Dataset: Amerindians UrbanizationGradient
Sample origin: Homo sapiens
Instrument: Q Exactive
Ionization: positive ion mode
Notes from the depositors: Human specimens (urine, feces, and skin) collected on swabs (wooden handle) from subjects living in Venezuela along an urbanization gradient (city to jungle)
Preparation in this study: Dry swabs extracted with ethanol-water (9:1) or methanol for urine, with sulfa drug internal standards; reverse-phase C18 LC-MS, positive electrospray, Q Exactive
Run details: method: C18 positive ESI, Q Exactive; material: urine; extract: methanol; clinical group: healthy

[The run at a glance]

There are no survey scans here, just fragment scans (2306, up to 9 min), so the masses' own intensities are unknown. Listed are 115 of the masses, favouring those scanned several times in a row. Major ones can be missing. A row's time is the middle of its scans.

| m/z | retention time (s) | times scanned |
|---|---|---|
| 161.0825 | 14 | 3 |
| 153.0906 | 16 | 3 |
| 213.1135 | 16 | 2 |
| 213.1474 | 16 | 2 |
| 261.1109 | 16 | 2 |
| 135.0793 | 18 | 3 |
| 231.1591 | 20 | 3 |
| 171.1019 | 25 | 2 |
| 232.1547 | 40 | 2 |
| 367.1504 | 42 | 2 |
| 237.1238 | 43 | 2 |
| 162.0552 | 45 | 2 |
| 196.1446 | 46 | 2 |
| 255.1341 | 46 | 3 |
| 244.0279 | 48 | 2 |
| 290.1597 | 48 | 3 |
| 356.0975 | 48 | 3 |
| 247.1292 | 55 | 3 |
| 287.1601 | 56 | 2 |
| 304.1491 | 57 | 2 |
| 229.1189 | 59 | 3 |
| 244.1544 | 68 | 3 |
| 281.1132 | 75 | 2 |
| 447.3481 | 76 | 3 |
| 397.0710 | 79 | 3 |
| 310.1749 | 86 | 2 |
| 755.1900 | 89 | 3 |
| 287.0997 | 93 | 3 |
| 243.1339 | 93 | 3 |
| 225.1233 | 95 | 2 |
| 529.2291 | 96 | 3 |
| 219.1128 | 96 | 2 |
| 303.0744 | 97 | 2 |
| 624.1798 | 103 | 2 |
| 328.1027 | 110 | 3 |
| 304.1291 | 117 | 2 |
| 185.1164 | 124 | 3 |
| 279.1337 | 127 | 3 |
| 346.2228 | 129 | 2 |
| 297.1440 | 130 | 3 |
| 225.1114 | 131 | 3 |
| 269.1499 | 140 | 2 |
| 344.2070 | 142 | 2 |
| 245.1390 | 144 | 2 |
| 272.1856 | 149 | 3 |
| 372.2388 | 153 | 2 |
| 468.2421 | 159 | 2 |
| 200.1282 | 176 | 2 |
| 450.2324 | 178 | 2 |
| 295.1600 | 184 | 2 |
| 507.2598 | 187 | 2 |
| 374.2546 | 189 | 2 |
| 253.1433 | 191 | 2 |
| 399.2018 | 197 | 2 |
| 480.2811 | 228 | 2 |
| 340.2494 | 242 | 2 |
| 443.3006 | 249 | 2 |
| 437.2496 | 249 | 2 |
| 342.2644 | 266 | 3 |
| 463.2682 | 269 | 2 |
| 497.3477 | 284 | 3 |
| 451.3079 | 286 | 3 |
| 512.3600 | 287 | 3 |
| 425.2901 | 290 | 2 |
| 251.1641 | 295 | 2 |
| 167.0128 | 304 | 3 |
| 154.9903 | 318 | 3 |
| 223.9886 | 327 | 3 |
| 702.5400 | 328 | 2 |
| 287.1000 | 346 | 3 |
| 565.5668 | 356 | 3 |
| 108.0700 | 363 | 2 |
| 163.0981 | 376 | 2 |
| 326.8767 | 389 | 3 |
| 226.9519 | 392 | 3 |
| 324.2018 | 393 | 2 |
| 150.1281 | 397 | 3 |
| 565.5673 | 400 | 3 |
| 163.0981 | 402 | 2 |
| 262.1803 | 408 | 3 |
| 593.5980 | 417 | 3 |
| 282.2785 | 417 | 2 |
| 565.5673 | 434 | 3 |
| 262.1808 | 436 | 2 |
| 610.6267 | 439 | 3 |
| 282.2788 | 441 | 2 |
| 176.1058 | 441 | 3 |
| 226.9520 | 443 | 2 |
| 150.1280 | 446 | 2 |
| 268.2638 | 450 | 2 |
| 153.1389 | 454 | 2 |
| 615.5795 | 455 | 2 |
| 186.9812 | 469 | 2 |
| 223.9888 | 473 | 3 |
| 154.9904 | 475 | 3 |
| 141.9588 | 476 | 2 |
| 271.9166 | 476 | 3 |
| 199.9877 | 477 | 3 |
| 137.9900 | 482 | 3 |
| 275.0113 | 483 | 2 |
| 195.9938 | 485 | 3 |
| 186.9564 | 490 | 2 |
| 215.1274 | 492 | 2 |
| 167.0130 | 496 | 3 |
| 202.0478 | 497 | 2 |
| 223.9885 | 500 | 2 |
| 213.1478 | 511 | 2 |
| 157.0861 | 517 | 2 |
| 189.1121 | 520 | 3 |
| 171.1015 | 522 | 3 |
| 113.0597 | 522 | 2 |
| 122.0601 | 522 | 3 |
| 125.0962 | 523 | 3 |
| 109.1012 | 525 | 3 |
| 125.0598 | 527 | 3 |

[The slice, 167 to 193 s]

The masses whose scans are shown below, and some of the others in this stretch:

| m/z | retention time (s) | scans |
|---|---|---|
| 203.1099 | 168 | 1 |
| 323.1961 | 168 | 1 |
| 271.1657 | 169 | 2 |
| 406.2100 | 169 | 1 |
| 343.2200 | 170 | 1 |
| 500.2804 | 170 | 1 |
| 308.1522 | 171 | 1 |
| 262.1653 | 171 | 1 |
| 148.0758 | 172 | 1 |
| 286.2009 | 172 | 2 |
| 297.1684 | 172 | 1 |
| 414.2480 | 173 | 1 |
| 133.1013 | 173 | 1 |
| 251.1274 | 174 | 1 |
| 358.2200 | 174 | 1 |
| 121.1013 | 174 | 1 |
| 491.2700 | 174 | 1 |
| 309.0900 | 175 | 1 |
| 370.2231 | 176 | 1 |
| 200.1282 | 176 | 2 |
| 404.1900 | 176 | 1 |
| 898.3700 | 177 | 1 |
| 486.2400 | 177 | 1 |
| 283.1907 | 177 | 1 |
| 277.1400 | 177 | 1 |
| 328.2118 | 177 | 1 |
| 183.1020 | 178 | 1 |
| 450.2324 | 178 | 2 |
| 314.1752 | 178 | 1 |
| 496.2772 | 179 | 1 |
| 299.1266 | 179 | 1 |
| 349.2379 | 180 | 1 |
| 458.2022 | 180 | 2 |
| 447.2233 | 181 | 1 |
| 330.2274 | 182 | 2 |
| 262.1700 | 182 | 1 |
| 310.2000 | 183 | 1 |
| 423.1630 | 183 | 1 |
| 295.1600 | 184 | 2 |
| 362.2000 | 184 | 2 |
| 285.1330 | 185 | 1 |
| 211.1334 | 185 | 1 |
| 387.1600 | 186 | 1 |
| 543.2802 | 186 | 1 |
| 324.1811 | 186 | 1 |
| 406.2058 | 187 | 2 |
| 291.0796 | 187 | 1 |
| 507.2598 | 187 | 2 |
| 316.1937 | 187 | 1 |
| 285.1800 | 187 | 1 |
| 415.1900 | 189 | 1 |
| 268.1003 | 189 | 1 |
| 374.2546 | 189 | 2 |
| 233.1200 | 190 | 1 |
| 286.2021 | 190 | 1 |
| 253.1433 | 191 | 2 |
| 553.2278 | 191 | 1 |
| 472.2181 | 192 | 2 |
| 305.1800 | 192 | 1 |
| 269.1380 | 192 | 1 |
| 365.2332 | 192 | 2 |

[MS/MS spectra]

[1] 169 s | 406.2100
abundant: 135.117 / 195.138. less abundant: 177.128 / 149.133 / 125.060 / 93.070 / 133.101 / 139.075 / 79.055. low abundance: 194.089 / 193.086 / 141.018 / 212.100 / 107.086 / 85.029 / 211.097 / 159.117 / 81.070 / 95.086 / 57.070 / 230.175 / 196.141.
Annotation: Best ion formula, uncertain: C18H32NO9+. A better scan would help confirm this.
Peak formulas, by exact mass: 230.175 C12H24NO3+ (loss of C6H8O6) | 211.097 C11H15O4+ (loss of C7H17NO5) | 195.138 C12H19O2+ | 193.086 C11H13O3+ | 177.128 C12H17O+ | 159.117 C12H15+ | 149.133 C11H17+ | 141.018 C6H5O4+ | 139.075 C8H11O2+ | 135.117 C10H15+ | 133.101 C10H13+ | 125.060 C7H9O2+ | 107.086 C8H11+ | 95.086 C7H11+ | 93.070 C7H9+ | 85.029 C4H5O2+ | 81.070 C6H9+ | 79.055 C6H7+ | 57.070 C4H9+

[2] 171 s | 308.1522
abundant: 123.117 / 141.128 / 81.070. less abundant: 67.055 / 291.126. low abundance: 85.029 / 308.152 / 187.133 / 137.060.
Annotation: The ion is C13H26NO5S+.
Peak formulas, by exact mass: 308.152 C13H26NO5S+ precursor | 291.126 C13H23O5S+ (loss of NH3) | 187.133 C10H19O3+ (loss of C3H7NO2S) | 141.128 C9H17O+ (loss of C4H9NO4S) | 137.060 C8H9O2+ | 123.117 C9H15+ (loss of C4H11NO5S) | 85.029 C4H5O2+ | 81.070 C6H9+ | 67.055 C5H7+

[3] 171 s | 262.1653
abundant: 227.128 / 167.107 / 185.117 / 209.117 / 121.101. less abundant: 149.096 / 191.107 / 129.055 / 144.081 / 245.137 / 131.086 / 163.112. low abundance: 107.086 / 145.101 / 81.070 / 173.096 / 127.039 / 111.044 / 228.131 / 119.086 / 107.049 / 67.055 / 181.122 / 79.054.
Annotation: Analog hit: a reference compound | CCCCCCC(C(=O)O)C(O)CC(=O)O | [M+NH4]+ | delta +12.0000 | +C. Ion C12H24NO5+, neutral C12H20O5. Treat the relationship as a lead only.
Peak formulas, by exact mass: 227.128 C12H19O4+ (loss of H2O + NH3) | 209.117 C12H17O3+ (loss of 2 H2O + NH3) | 191.107 C12H15O2+ | 185.117 C10H17O3+ (loss of C2H7NO2) | 181.122 C11H17O2+ | 167.107 C10H15O2+ | 163.112 C11H15O+ | 149.096 C10H13O+ | 145.101 C11H13+ | 131.086 C10H11+ | 121.101 C9H13+ | 119.086 C9H11+ | 111.044 C6H7O2+ | 107.086 C8H11+ | 107.049 C7H7O+ | 81.070 C6H9+ (loss of C6H15NO5) | 79.054 C6H7+

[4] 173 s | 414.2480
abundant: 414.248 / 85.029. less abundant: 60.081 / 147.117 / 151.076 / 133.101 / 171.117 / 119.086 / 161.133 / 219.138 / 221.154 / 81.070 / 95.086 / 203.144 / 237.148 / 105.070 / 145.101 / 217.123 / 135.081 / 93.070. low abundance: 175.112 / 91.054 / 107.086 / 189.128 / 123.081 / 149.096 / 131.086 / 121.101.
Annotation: C21H36NO7+; most likely C21H35NO7 as [M+H]+. No structure assigned.
Peak formulas, by exact mass: 414.248 C21H36NO7+ precursor | 237.148 C14H21O3+ (loss of C7H15NO4) | 221.154 C14H21O2+ (loss of C7H15NO5) | 219.138 C14H19O2+ (loss of C7H17NO5) | 217.123 C14H17O2+ | 203.144 C14H19O+ | 189.128 C13H17O+ | 175.112 C12H15O+ | 171.117 C13H15+ | 161.133 C12H17+ | 151.076 C9H11O2+ | 149.096 C10H13O+ | 147.117 C11H15+ | 145.101 C11H13+ | 135.081 C9H11O+ | 133.101 C10H13+ | 131.086 C10H11+ | 123.081 C8H11O+ | 121.101 C9H13+ | 119.086 C9H11+ | 107.086 C8H11+ | 105.070 C8H9+ | 95.086 C7H11+ | 93.070 C7H9+ | 91.054 C7H7+ | 85.029 C4H5O2+ | 81.070 C6H9+ | 60.081 C3H10N+

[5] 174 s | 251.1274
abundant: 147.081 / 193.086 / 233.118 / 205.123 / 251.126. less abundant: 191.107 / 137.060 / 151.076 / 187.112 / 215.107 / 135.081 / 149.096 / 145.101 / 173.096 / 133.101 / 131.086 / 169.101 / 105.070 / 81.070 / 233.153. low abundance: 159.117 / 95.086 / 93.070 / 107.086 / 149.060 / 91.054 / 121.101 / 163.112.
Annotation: Level 3: related to the [M+H-H2O]+ ion of artemisinin, CC1CCC2C(C)C(=O)OC3OC4(C)CCC1C32OO4, with -CH2 (-14.0157 Da). That gives C14H19O4+. The link is tentative.
Peak formulas, by exact mass: 251.126 C14H19O4+ precursor | 233.118 C14H17O3+ (loss of H2O) | 215.107 C14H15O2+ (loss of 2 H2O) | 205.123 C13H17O2+ (loss of CH2O2) | 193.086 C11H13O3+ (loss of C3H6O) | 191.107 C12H15O2+ (loss of C2H4O2) | 187.112 C13H15O+ (loss of CH2O2 + H2O) | 173.096 C12H13O+ (loss of C2H6O3) | 169.101 C13H13+ | 163.112 C11H15O+ (loss of C3H4O3) | 159.117 C12H15+ (loss of C2H4O4) | 151.076 C9H11O2+ (loss of C5H8O2) | 149.096 C10H13O+ (loss of C4H6O3) | 147.081 C10H11O+ (loss of C4H8O3) | 145.101 C11H13+ (loss of C3H6O4) | 137.060 C8H9O2+ (loss of C6H10O2) | 135.081 C9H11O+ (loss of C5H8O3) | 133.101 C10H13+ (loss of C4H6O4) | 131.086 C10H11+ (loss of C4H8O4) | 121.101 C9H13+ (loss of C5H6O4) | 107.086 C8H11+ (loss of C6H8O4) | 105.070 C8H9+ (loss of C6H10O4) | 95.086 C7H11+ (loss of C7H8O4) | 93.070 C7H9+ (loss of C7H10O4) | 91.054 C7H7+ (loss of C7H12O4) | 81.070 C6H9+ (loss of C8H10O4)

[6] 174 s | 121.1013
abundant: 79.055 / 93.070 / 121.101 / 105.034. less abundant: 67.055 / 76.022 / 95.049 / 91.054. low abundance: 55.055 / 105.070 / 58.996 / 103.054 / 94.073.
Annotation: The ion is C9H13+.
Peak formulas, by exact mass: 121.101 C9H13+ precursor | 105.070 C8H9+ (loss of CH4) | 93.070 C7H9+ (loss of C2H4) | 91.054 C7H7+ (loss of C2H6) | 79.055 C6H7+ (loss of C3H6) | 67.055 C5H7+ (loss of C4H6) | 55.055 C4H7+ (loss of C5H6)

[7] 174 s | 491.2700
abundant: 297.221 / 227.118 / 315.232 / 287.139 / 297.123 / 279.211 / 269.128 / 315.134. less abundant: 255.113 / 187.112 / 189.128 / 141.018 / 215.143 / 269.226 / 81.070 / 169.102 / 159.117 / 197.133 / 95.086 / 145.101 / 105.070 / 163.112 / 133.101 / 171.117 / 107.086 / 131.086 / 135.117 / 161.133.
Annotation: Small ions: 171.117 C13H15+, 169.102 C13H13+, 161.133 C12H17+, 159.117 C12H15+, 145.101 C11H13+, 135.117 C10H15+, 133.101 C10H13+, 131.086 C10H11+, 107.086 C8H11+, 105.070 C8H9+, 95.086 C7H11+, 81.070 C6H9+.

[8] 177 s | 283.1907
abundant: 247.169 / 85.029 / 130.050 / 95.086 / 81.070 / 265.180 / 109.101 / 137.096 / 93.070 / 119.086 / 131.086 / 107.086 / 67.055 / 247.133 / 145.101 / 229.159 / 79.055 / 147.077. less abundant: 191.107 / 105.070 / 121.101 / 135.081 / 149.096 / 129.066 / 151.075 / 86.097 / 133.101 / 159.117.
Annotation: Precursor loses H2O to 265.180, 2 H2O to 247.169, 3 H2O to 229.159. Small ions: 149.096 C10H13O+, 137.096 C9H13O+, 135.081 C9H11O+, 133.101 C10H13+, 121.101 C9H13+, 119.086 C9H11+, 109.101 C8H13+, 107.086 C8H11+, 105.070 C8H9+, 95.086 C7H11+, 93.070 C7H9+, 86.097 C5H12N+, 85.029 C4H5O2+, 81.070 C6H9+, 79.055 C6H7+, 67.055 C5H7+. Often a marker: 86.097 (leucine or isoleucine immonium); isomers are possible.

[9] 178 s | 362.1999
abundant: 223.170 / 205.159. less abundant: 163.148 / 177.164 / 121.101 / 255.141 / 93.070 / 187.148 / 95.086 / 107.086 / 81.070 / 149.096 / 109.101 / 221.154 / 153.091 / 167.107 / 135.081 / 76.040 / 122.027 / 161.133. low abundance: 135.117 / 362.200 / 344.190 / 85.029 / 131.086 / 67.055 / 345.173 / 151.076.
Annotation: C17H32NO5S+; most likely C17H31NO5S as [M+H]+. No structure assigned.
Peak formulas, by exact mass: 362.200 C17H32NO5S+ precursor | 345.173 C17H29O5S+ (loss of NH3) | 344.190 C17H30NO4S+ (loss of H2O) | 255.141 C14H23O2S+ (loss of C3H9NO3) | 223.170 C14H23O2+ (loss of C3H9NO3S) | 221.154 C14H21O2+ | 205.159 C14H21O+ | 187.148 C14H19+ | 177.164 C13H21+ (loss of C4H11NO5S) | 167.107 C10H15O2+ (loss of C7H17NO3S) | 163.148 C12H19+ (loss of C5H13NO5S) | 161.133 C12H17+ | 153.091 C9H13O2+ | 151.076 C9H11O2+ | 149.096 C10H13O+ | 135.117 C10H15+ | 135.081 C9H11O+ | 131.086 C10H11+ | 122.027 C3H8NO2S+ | 121.101 C9H13+ | 109.101 C8H13+ | 107.086 C8H11+ | 95.086 C7H11+ | 93.070 C7H9+ | 85.029 C4H5O2+ | 81.070 C6H9+ | 76.040 C2H6NO2+ | 67.055 C5H7+

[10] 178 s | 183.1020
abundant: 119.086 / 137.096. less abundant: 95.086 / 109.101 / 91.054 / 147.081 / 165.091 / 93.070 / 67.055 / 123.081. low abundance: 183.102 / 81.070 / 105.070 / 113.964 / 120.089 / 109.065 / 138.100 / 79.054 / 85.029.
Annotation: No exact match. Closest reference: Sebacic acid, O=C(O)CCCCCCCCC(=O)O ([M+H-H2O]+ 185.1172), shifted by -2.0157 (-H2). Ion formula C10H15O3+. Treat the relationship as a lead only.
Peak formulas, by exact mass: 183.102 C10H15O3+ precursor | 165.091 C10H13O2+ (loss of H2O) | 147.081 C10H11O+ (loss of 2 H2O) | 137.096 C9H13O+ (loss of CH2O2) | 119.086 C9H11+ (loss of CH2O2 + H2O) | 109.101 C8H13+ (loss of C2H2O3) | 105.070 C8H9+ (loss of C2H6O3) | 95.086 C7H11+ (loss of C3H4O3) | 93.070 C7H9+ (loss of C3H6O3) | 91.054 C7H7+ (loss of C3H8O3) | 81.070 C6H9+ (loss of C4H6O3) | 79.054 C6H7+ (loss of C4H8O3) | 67.055 C5H7+ (loss of C5H8O3)

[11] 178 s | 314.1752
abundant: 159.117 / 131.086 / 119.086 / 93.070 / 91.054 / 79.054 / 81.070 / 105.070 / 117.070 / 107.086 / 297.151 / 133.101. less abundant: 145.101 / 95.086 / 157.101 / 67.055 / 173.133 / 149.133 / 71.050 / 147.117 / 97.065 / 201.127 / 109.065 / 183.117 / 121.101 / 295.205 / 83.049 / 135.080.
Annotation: Precursor ion composition C19H24NO3+; no structure assigned.
Peak formulas, by exact mass: 201.127 C14H17O+ (loss of C5H7NO2) | 183.117 C14H15+ (loss of C5H9NO3) | 173.133 C13H17+ (loss of C6H7NO3) | 159.117 C12H15+ (loss of C7H9NO3) | 157.101 C12H13+ (loss of C7H11NO3) | 149.133 C11H17+ (loss of C8H7NO3) | 147.117 C11H15+ (loss of C8H9NO3) | 145.101 C11H13+ (loss of C8H11NO3) | 135.080 C9H11O+ (loss of C10H13NO2) | 133.101 C10H13+ (loss of C9H11NO3) | 131.086 C10H11+ (loss of C9H13NO3) | 121.101 C9H13+ (loss of C10H11NO3) | 119.086 C9H11+ (loss of C10H13NO3) | 117.070 C9H9+ (loss of C10H15NO3) | 109.065 C7H9O+ | 107.086 C8H11+ | 105.070 C8H9+ | 97.065 C6H9O+ | 95.086 C7H11+ | 93.070 C7H9+ | 91.054 C7H7+ | 83.049 C5H7O+ | 81.070 C6H9+ | 79.054 C6H7+ | 71.050 C4H7O+ | 67.055 C5H7+

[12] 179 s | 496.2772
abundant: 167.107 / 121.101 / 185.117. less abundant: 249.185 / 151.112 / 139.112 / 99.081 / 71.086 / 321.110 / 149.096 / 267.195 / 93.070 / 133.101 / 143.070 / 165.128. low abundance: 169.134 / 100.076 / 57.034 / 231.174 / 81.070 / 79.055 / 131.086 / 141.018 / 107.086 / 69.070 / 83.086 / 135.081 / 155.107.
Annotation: C22H42NO11+; most likely C22H38O11 as [M+NH4]+. No structure assigned.
Peak formulas, by exact mass: 267.195 C16H27O3+ | 249.185 C16H25O2+ | 231.174 C16H23O+ | 185.117 C10H17O3+ | 167.107 C10H15O2+ | 165.128 C11H17O+ | 155.107 C9H15O2+ | 151.112 C10H15O+ | 149.096 C10H13O+ | 143.070 C7H11O3+ | 141.018 C6H5O4+ | 139.112 C9H15O+ | 135.081 C9H11O+ | 133.101 C10H13+ | 131.086 C10H11+ | 121.101 C9H13+ | 107.086 C8H11+ | 99.081 C6H11O+ | 93.070 C7H9+ | 83.086 C6H11+ | 81.070 C6H9+ | 79.055 C6H7+ | 71.086 C5H11+ | 69.070 C5H9+ | 57.034 C3H5O+

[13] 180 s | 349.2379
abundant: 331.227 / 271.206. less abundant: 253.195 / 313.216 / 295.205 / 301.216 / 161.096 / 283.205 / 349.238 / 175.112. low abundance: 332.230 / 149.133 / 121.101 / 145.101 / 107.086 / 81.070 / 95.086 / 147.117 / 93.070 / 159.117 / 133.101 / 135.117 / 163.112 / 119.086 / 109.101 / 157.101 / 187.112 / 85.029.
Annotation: The ion is C21H33O4+. Likely class: Steroids and steroid derivatives.
Peak formulas, by exact mass: 349.238 C21H33O4+ precursor | 331.227 C21H31O3+ (loss of H2O) | 313.216 C21H29O2+ (loss of 2 H2O) | 301.216 C20H29O2+ (loss of CH4O2) | 295.205 C21H27O+ (loss of 3 H2O) | 283.205 C20H27O+ | 271.206 C19H27O+ (loss of C2H6O3) | 253.195 C19H25+ | 187.112 C13H15O+ (loss of C8H18O3) | 175.112 C12H15O+ (loss of C9H18O3) | 163.112 C11H15O+ (loss of C10H18O3) | 161.096 C11H13O+ (loss of C10H20O3) | 159.117 C12H15+ (loss of C9H18O4) | 157.101 C12H13+ (loss of C9H20O4) | 149.133 C11H17+ | 147.117 C11H15+ | 145.101 C11H13+ | 135.117 C10H15+ | 133.101 C10H13+ | 121.101 C9H13+ | 119.086 C9H11+ | 109.101 C8H13+ | 107.086 C8H11+ | 95.086 C7H11+ | 93.070 C7H9+ | 85.029 C4H5O2+ | 81.070 C6H9+

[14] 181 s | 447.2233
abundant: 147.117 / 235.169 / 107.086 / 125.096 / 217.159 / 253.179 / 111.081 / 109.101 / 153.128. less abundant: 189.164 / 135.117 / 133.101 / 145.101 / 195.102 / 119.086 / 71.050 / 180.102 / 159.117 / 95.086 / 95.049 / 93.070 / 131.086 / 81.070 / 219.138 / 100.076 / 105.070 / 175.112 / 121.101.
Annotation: The ion is C21H35O10+.
Peak formulas, by exact mass: 253.179 C15H25O3+ (loss of C6H10O7) | 235.169 C15H23O2+ | 219.138 C14H19O2+ | 217.159 C15H21O+ | 195.102 C11H15O3+ | 189.164 C14H21+ | 175.112 C12H15O+ | 159.117 C12H15+ | 153.128 C10H17O+ | 147.117 C11H15+ | 145.101 C11H13+ | 135.117 C10H15+ | 133.101 C10H13+ | 131.086 C10H11+ | 125.096 C8H13O+ | 121.101 C9H13+ | 119.086 C9H11+ | 111.081 C7H11O+ | 109.101 C8H13+ | 107.086 C8H11+ | 105.070 C8H9+ | 95.086 C7H11+ | 95.049 C6H7O+ | 93.070 C7H9+ | 81.070 C6H9+ | 71.050 C4H7O+

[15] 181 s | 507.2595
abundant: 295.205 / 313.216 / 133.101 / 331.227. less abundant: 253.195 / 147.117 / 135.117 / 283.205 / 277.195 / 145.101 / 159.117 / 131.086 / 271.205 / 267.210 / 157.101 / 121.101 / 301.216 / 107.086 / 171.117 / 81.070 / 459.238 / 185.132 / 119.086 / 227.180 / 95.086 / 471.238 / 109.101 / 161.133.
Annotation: The ion is C27H39O9+. Likely class: Steroids and steroid derivatives.
Peak formulas, by exact mass: 471.238 C27H35O7+ (loss of 2 H2O) | 459.238 C26H35O7+ (loss of CH4O2) | 331.227 C21H31O3+ (loss of C6H8O6) | 313.216 C21H29O2+ (loss of C6H10O7) | 301.216 C20H29O2+ | 295.205 C21H27O+ | 283.205 C20H27O+ | 277.195 C21H25+ | 271.205 C19H27O+ | 267.210 C20H27+ | 253.195 C19H25+ | 227.180 C17H23+ | 185.132 C14H17+ | 171.117 C13H15+ | 161.133 C12H17+ | 159.117 C12H15+ | 157.101 C12H13+ | 147.117 C11H15+ | 145.101 C11H13+ | 135.117 C10H15+ | 133.101 C10H13+ | 131.086 C10H11+ | 121.101 C9H13+ | 119.086 C9H11+ | 109.101 C8H13+ | 107.086 C8H11+ | 95.086 C7H11+ | 81.070 C6H9+
Ranked candidates: Cortolone-3-glucuronide, CC12CC(OC3OC(C(=O)O)C(O)C(O)C3O)CCC1CCC1C2C(=O)CC2(C)C1CCC2(O)C(O)CO as [M+H-2H2O]+: 0.18 | CC12CCC(OC3OC(C(=O)O)C(O)C(O)C3O)CC1CCC1C2C(O)CC2(C)C1CCC2(O)C(=O)CO as [M+H-2H2O]+: 0.11 | CC12CC(=O)C3C(CCC4CC(OC5OC(C(=O)O)C(O)C(O)C5O)CCC43C)C1CCC2C(=O)CO as [M+H-H2O]+: 0.06 | CC12CC(=O)C3C(CCC4CC(O)CCC43C)C1CCC2C(=O)COC1OC(C(=O)O)C(O)C(O)C1O as [M+H-H2O]+: 0.04 | not listed: 0.61

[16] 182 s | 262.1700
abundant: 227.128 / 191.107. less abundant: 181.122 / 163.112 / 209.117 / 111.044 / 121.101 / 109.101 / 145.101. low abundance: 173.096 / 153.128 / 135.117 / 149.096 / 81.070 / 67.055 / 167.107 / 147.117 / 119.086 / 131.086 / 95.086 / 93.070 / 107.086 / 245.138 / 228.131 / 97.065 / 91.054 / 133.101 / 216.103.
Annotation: Small ions: 109.101 C8H13+, 95.086 C7H11+, 81.070 C6H9+, 67.055 C5H7+.

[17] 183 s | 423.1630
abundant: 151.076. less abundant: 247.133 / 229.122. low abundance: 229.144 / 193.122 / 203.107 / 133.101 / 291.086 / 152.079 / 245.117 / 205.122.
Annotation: Best ion formula, uncertain: C21H27O9+. A better scan would help confirm this.
Peak formulas, by exact mass: 291.086 C15H15O6+ (loss of C6H12O3) | 247.133 C15H19O3+ (loss of C6H8O6) | 245.117 C15H17O3+ (loss of C6H10O6) | 229.144 C12H21O4+ (loss of C9H6O5) | 229.122 C15H17O2+ (loss of C6H10O7) | 205.122 C13H17O2+ | 203.107 C13H15O2+ | 193.122 C12H17O2+ | 151.076 C9H11O2+ | 133.101 C10H13+

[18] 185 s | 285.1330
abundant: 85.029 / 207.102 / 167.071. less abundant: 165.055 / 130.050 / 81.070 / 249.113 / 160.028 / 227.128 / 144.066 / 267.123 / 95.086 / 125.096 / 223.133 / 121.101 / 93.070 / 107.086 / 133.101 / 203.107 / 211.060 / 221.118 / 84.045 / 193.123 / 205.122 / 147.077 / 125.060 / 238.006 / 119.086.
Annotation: C14H21O6+; most likely C14H20O6 as [M+H]+. No structure assigned.
Peak formulas, by exact mass: 267.123 C14H19O5+ (loss of H2O) | 249.113 C14H17O4+ (loss of 2 H2O) | 227.128 C12H19O4+ (loss of C2H2O2) | 223.133 C13H19O3+ (loss of CH2O3) | 221.118 C13H17O3+ (loss of CH2O2 + H2O) | 211.060 C10H11O5+ (loss of C4H10O) | 207.102 C12H15O3+ (loss of C2H6O3) | 205.122 C13H17O2+ (loss of CH4O4) | 203.107 C13H15O2+ | 193.123 C12H17O2+ (loss of C2H4O4) | 167.071 C9H11O3+ (loss of C5H10O3) | 165.055 C9H9O3+ (loss of C5H12O3) | 133.101 C10H13+ (loss of C4H8O6) | 125.096 C8H13O+ (loss of C6H8O5) | 125.060 C7H9O2+ (loss of C7H12O4) | 121.101 C9H13+ (loss of C5H8O6) | 119.086 C9H11+ (loss of C5H10O6) | 107.086 C8H11+ (loss of C6H10O6) | 95.086 C7H11+ (loss of C7H10O6) | 93.070 C7H9+ (loss of C7H12O6) | 85.029 C4H5O2+ | 81.070 C6H9+
Ranked candidates for C14H20O6 [M+H]+: Cc1c(CCCC(C)O)oc(CCC(=O)O)c1C(=O)O: 0.21 | not listed: 0.79

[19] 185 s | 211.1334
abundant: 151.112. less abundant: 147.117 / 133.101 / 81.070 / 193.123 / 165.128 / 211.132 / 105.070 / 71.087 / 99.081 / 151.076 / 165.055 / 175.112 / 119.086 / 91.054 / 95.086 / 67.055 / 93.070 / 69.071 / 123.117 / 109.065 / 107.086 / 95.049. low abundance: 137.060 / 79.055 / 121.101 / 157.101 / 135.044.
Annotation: Level 3: C12H18O3 | [M+H]+ | Jasmonic acid or isomer | CCC=CCC1C(=O)CCC1CC(=O)O. Belongs to Lipids and lipid-like molecules > Fatty Acyls.
Peak formulas, by exact mass: 211.132 C12H19O3+ precursor | 193.123 C12H17O2+ (loss of H2O) | 175.112 C12H15O+ (loss of 2 H2O) | 165.128 C11H17O+ (loss of CH2O2) | 157.101 C12H13+ (loss of 3 H2O) | 151.112 C10H15O+ (loss of C2H4O2) | 151.076 C9H11O2+ (loss of C3H8O) | 147.117 C11H15+ (loss of CH2O2 + H2O) | 137.060 C8H9O2+ (loss of C4H10O) | 133.101 C10H13+ (loss of C2H6O3) | 123.117 C9H15+ (loss of C3H4O3) | 121.101 C9H13+ (loss of C3H6O3) | 119.086 C9H11+ (loss of C3H8O3) | 109.065 C7H9O+ (loss of C5H10O2) | 107.086 C8H11+ (loss of C4H8O3) | 105.070 C8H9+ (loss of C4H10O3) | 95.086 C7H11+ (loss of C5H8O3) | 95.049 C6H7O+ (loss of C6H12O2) | 93.070 C7H9+ (loss of C5H10O3) | 91.054 C7H7+ (loss of C5H12O3) | 81.070 C6H9+ (loss of C6H10O3) | 79.055 C6H7+ (loss of C6H12O3)

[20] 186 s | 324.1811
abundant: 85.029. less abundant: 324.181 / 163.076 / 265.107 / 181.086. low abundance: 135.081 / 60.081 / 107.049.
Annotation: The ion is C17H26NO5+. Likely class: Fatty Acyls.
Peak formulas, by exact mass: 324.181 C17H26NO5+ precursor | 265.107 C14H17O5+ (loss of C3H9N) | 181.086 C10H13O3+ (loss of C7H13NO2) | 163.076 C10H11O2+ (loss of C7H15NO3) | 135.081 C9H11O+ (loss of C8H15NO4) | 107.049 C7H7O+ | 85.029 C4H5O2+ | 60.081 C3H10N+

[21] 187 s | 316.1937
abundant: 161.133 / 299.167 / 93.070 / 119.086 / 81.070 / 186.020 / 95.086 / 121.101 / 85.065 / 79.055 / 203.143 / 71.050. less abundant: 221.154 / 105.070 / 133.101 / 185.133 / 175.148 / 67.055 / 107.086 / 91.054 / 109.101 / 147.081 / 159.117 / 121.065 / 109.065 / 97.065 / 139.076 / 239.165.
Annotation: Best ion formula, uncertain: C16H30NO3S+.
Peak formulas, by exact mass: 299.167 C16H27O3S+ (loss of NH3) | 239.165 C14H23O3+ (loss of C2H7NS) | 221.154 C14H21O2+ | 203.143 C14H19O+ | 185.133 C14H17+ | 175.148 C13H19+ | 161.133 C12H17+ | 159.117 C12H15+ | 147.081 C10H11O+ | 139.076 C8H11O2+ (loss of C8H19NOS) | 133.101 C10H13+ | 121.101 C9H13+ (loss of C7H17NO3S) | 121.065 C8H9O+ | 119.086 C9H11+ | 109.101 C8H13+ | 109.065 C7H9O+ | 107.086 C8H11+ | 105.070 C8H9+ | 97.065 C6H9O+ | 95.086 C7H11+ | 93.070 C7H9+ | 91.054 C7H7+ | 85.065 C5H9O+ | 81.070 C6H9+ | 79.055 C6H7+ | 71.050 C4H7O+ | 67.055 C5H7+

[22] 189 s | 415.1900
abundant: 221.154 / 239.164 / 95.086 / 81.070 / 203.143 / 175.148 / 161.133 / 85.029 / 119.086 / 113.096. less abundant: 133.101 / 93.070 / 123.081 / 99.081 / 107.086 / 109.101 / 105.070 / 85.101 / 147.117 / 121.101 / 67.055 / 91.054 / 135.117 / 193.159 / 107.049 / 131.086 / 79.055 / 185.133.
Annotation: Tentative formulas, best first: C27H27O4+ 0.73. Under C27H27O4+: fragments: 203.143 C14H19O+, 185.133 C14H17+, 175.148 C13H19+, 161.133 C12H17+, 147.117 C11H15+, 135.117 C10H15+, 133.101 C10H13+, 131.086 C10H11+, 123.081 C8H11O+, 121.101 C9H13+, 119.086 C9H11+, 113.096 C7H13O+, 109.101 C8H13+, 107.086 C8H11+, 107.049 C7H7O+, 105.070 C8H9+, 99.081 C6H11O+, 95.086 C7H11+, 93.070 C7H9+, 91.054 C7H7+, 85.101 C6H13+, 85.029 C4H5O2+, 81.070 C6H9+, 79.055 C6H7+, 67.055 C5H7+.

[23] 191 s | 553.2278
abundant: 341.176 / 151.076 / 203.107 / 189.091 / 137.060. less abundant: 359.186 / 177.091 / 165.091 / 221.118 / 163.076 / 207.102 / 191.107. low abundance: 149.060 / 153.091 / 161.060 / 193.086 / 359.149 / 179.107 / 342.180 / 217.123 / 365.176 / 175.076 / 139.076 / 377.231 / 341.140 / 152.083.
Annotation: C27H37O12+; most likely C27H36O12 as [M+H]+. No structure assigned.
Peak formulas, by exact mass: 377.231 C22H33O5+ (loss of C5H4O7) | 359.186 C21H27O5+ (loss of C6H10O7) | 359.149 C20H23O6+ (loss of C7H14O6) | 341.176 C21H25O4+ | 341.140 C20H21O5+ | 221.118 C13H17O3+ | 217.123 C14H17O2+ | 207.102 C12H15O3+ | 203.107 C13H15O2+ | 193.086 C11H13O3+ | 191.107 C12H15O2+ | 189.091 C12H13O2+ | 179.107 C11H15O2+ | 177.091 C11H13O2+ | 175.076 C11H11O2+ | 165.091 C10H13O2+ | 163.076 C10H11O2+ | 161.060 C10H9O2+ | 153.091 C9H13O2+ | 151.076 C9H11O2+ | 149.060 C9H9O2+ | 139.076 C8H11O2+ | 137.060 C8H9O2+

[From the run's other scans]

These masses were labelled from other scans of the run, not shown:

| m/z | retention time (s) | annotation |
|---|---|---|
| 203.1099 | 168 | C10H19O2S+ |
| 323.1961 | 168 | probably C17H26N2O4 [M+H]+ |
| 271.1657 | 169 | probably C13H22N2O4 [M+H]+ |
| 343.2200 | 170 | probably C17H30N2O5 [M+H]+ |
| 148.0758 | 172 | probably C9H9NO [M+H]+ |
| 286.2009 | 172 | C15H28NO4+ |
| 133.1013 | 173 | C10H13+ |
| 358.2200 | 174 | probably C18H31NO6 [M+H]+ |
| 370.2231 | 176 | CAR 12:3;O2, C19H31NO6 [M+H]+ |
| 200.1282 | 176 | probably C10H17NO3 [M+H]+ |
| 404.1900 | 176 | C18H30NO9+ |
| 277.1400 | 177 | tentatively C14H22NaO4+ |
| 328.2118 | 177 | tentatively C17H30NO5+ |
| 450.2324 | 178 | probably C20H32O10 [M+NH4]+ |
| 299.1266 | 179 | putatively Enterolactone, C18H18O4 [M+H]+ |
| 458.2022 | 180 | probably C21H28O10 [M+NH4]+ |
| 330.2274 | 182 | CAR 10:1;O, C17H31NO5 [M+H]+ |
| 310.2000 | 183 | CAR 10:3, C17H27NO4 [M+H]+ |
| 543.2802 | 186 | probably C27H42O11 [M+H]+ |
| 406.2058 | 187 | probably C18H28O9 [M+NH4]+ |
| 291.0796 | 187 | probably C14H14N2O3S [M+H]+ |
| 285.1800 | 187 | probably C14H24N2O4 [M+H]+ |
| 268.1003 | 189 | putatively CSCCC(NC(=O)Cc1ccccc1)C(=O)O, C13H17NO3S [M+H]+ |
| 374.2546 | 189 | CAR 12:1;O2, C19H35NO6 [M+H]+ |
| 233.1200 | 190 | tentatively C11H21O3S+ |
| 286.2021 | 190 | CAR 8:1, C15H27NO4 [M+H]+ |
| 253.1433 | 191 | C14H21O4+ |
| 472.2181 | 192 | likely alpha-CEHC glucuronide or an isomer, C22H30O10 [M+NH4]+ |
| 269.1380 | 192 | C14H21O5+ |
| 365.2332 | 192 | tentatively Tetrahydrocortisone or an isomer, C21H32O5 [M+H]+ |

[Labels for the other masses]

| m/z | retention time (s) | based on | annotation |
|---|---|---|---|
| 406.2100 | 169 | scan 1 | tentatively C18H32NO9+ |
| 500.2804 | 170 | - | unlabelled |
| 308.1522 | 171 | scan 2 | C13H26NO5S+ |
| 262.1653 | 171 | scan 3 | probably C12H20O5 [M+NH4]+ |
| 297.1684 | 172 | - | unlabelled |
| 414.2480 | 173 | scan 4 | probably C21H35NO7 [M+H]+ |
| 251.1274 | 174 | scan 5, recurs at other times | C14H19O4+ (perhaps background, or a peak's tail) |
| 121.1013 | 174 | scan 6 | C9H13+ |
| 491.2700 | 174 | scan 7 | unlabelled |
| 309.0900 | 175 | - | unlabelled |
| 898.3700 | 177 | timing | probably [2M+NH4]+ of the molecule that gives 458.2022 (C21H28O10) |
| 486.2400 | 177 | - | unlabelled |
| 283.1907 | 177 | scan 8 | unlabelled |
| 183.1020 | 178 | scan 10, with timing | probably [M+H-NH3]+ of the molecule that gives 200.1282 (C10H17NO3) |
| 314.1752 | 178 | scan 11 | C19H24NO3+ |
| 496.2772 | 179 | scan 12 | probably C22H38O11 [M+NH4]+ |
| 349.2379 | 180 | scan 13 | C21H33O4+ |
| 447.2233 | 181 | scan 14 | C21H35O10+ |
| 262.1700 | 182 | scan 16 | unlabelled |
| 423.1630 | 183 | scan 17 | tentatively C21H27O9+ |
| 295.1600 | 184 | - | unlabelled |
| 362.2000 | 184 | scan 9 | probably C17H31NO5S [M+H]+ |
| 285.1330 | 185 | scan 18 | probably C14H20O6 [M+H]+ |
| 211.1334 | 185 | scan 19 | tentatively Jasmonic acid or an isomer, C12H18O3 [M+H]+ |
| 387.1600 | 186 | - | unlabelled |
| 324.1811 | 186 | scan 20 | C17H26NO5+ |
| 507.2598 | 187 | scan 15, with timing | probably [M+H-2H2O]+ of the molecule that gives 543.2802 (C27H42O11) |
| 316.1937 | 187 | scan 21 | tentatively C16H30NO3S+ |
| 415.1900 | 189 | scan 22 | unlabelled |
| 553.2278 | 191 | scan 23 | probably C27H36O12 [M+H]+ |
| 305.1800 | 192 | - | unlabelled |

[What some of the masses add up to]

- At 176 s, 2 masses probably come from one molecule, C10H17NO3: 200.1282 [M+H]+ and 183.1020 [M+H-NH3]+.
- At 180 s, 2 masses probably come from one molecule, C21H28O10: 458.2022 [M+NH4]+ and 898.3700 [2M+NH4]+.
- At 186 s, 2 masses probably come from one molecule, C27H42O11: 543.2802 [M+H]+ and 507.2598 [M+H-2H2O]+.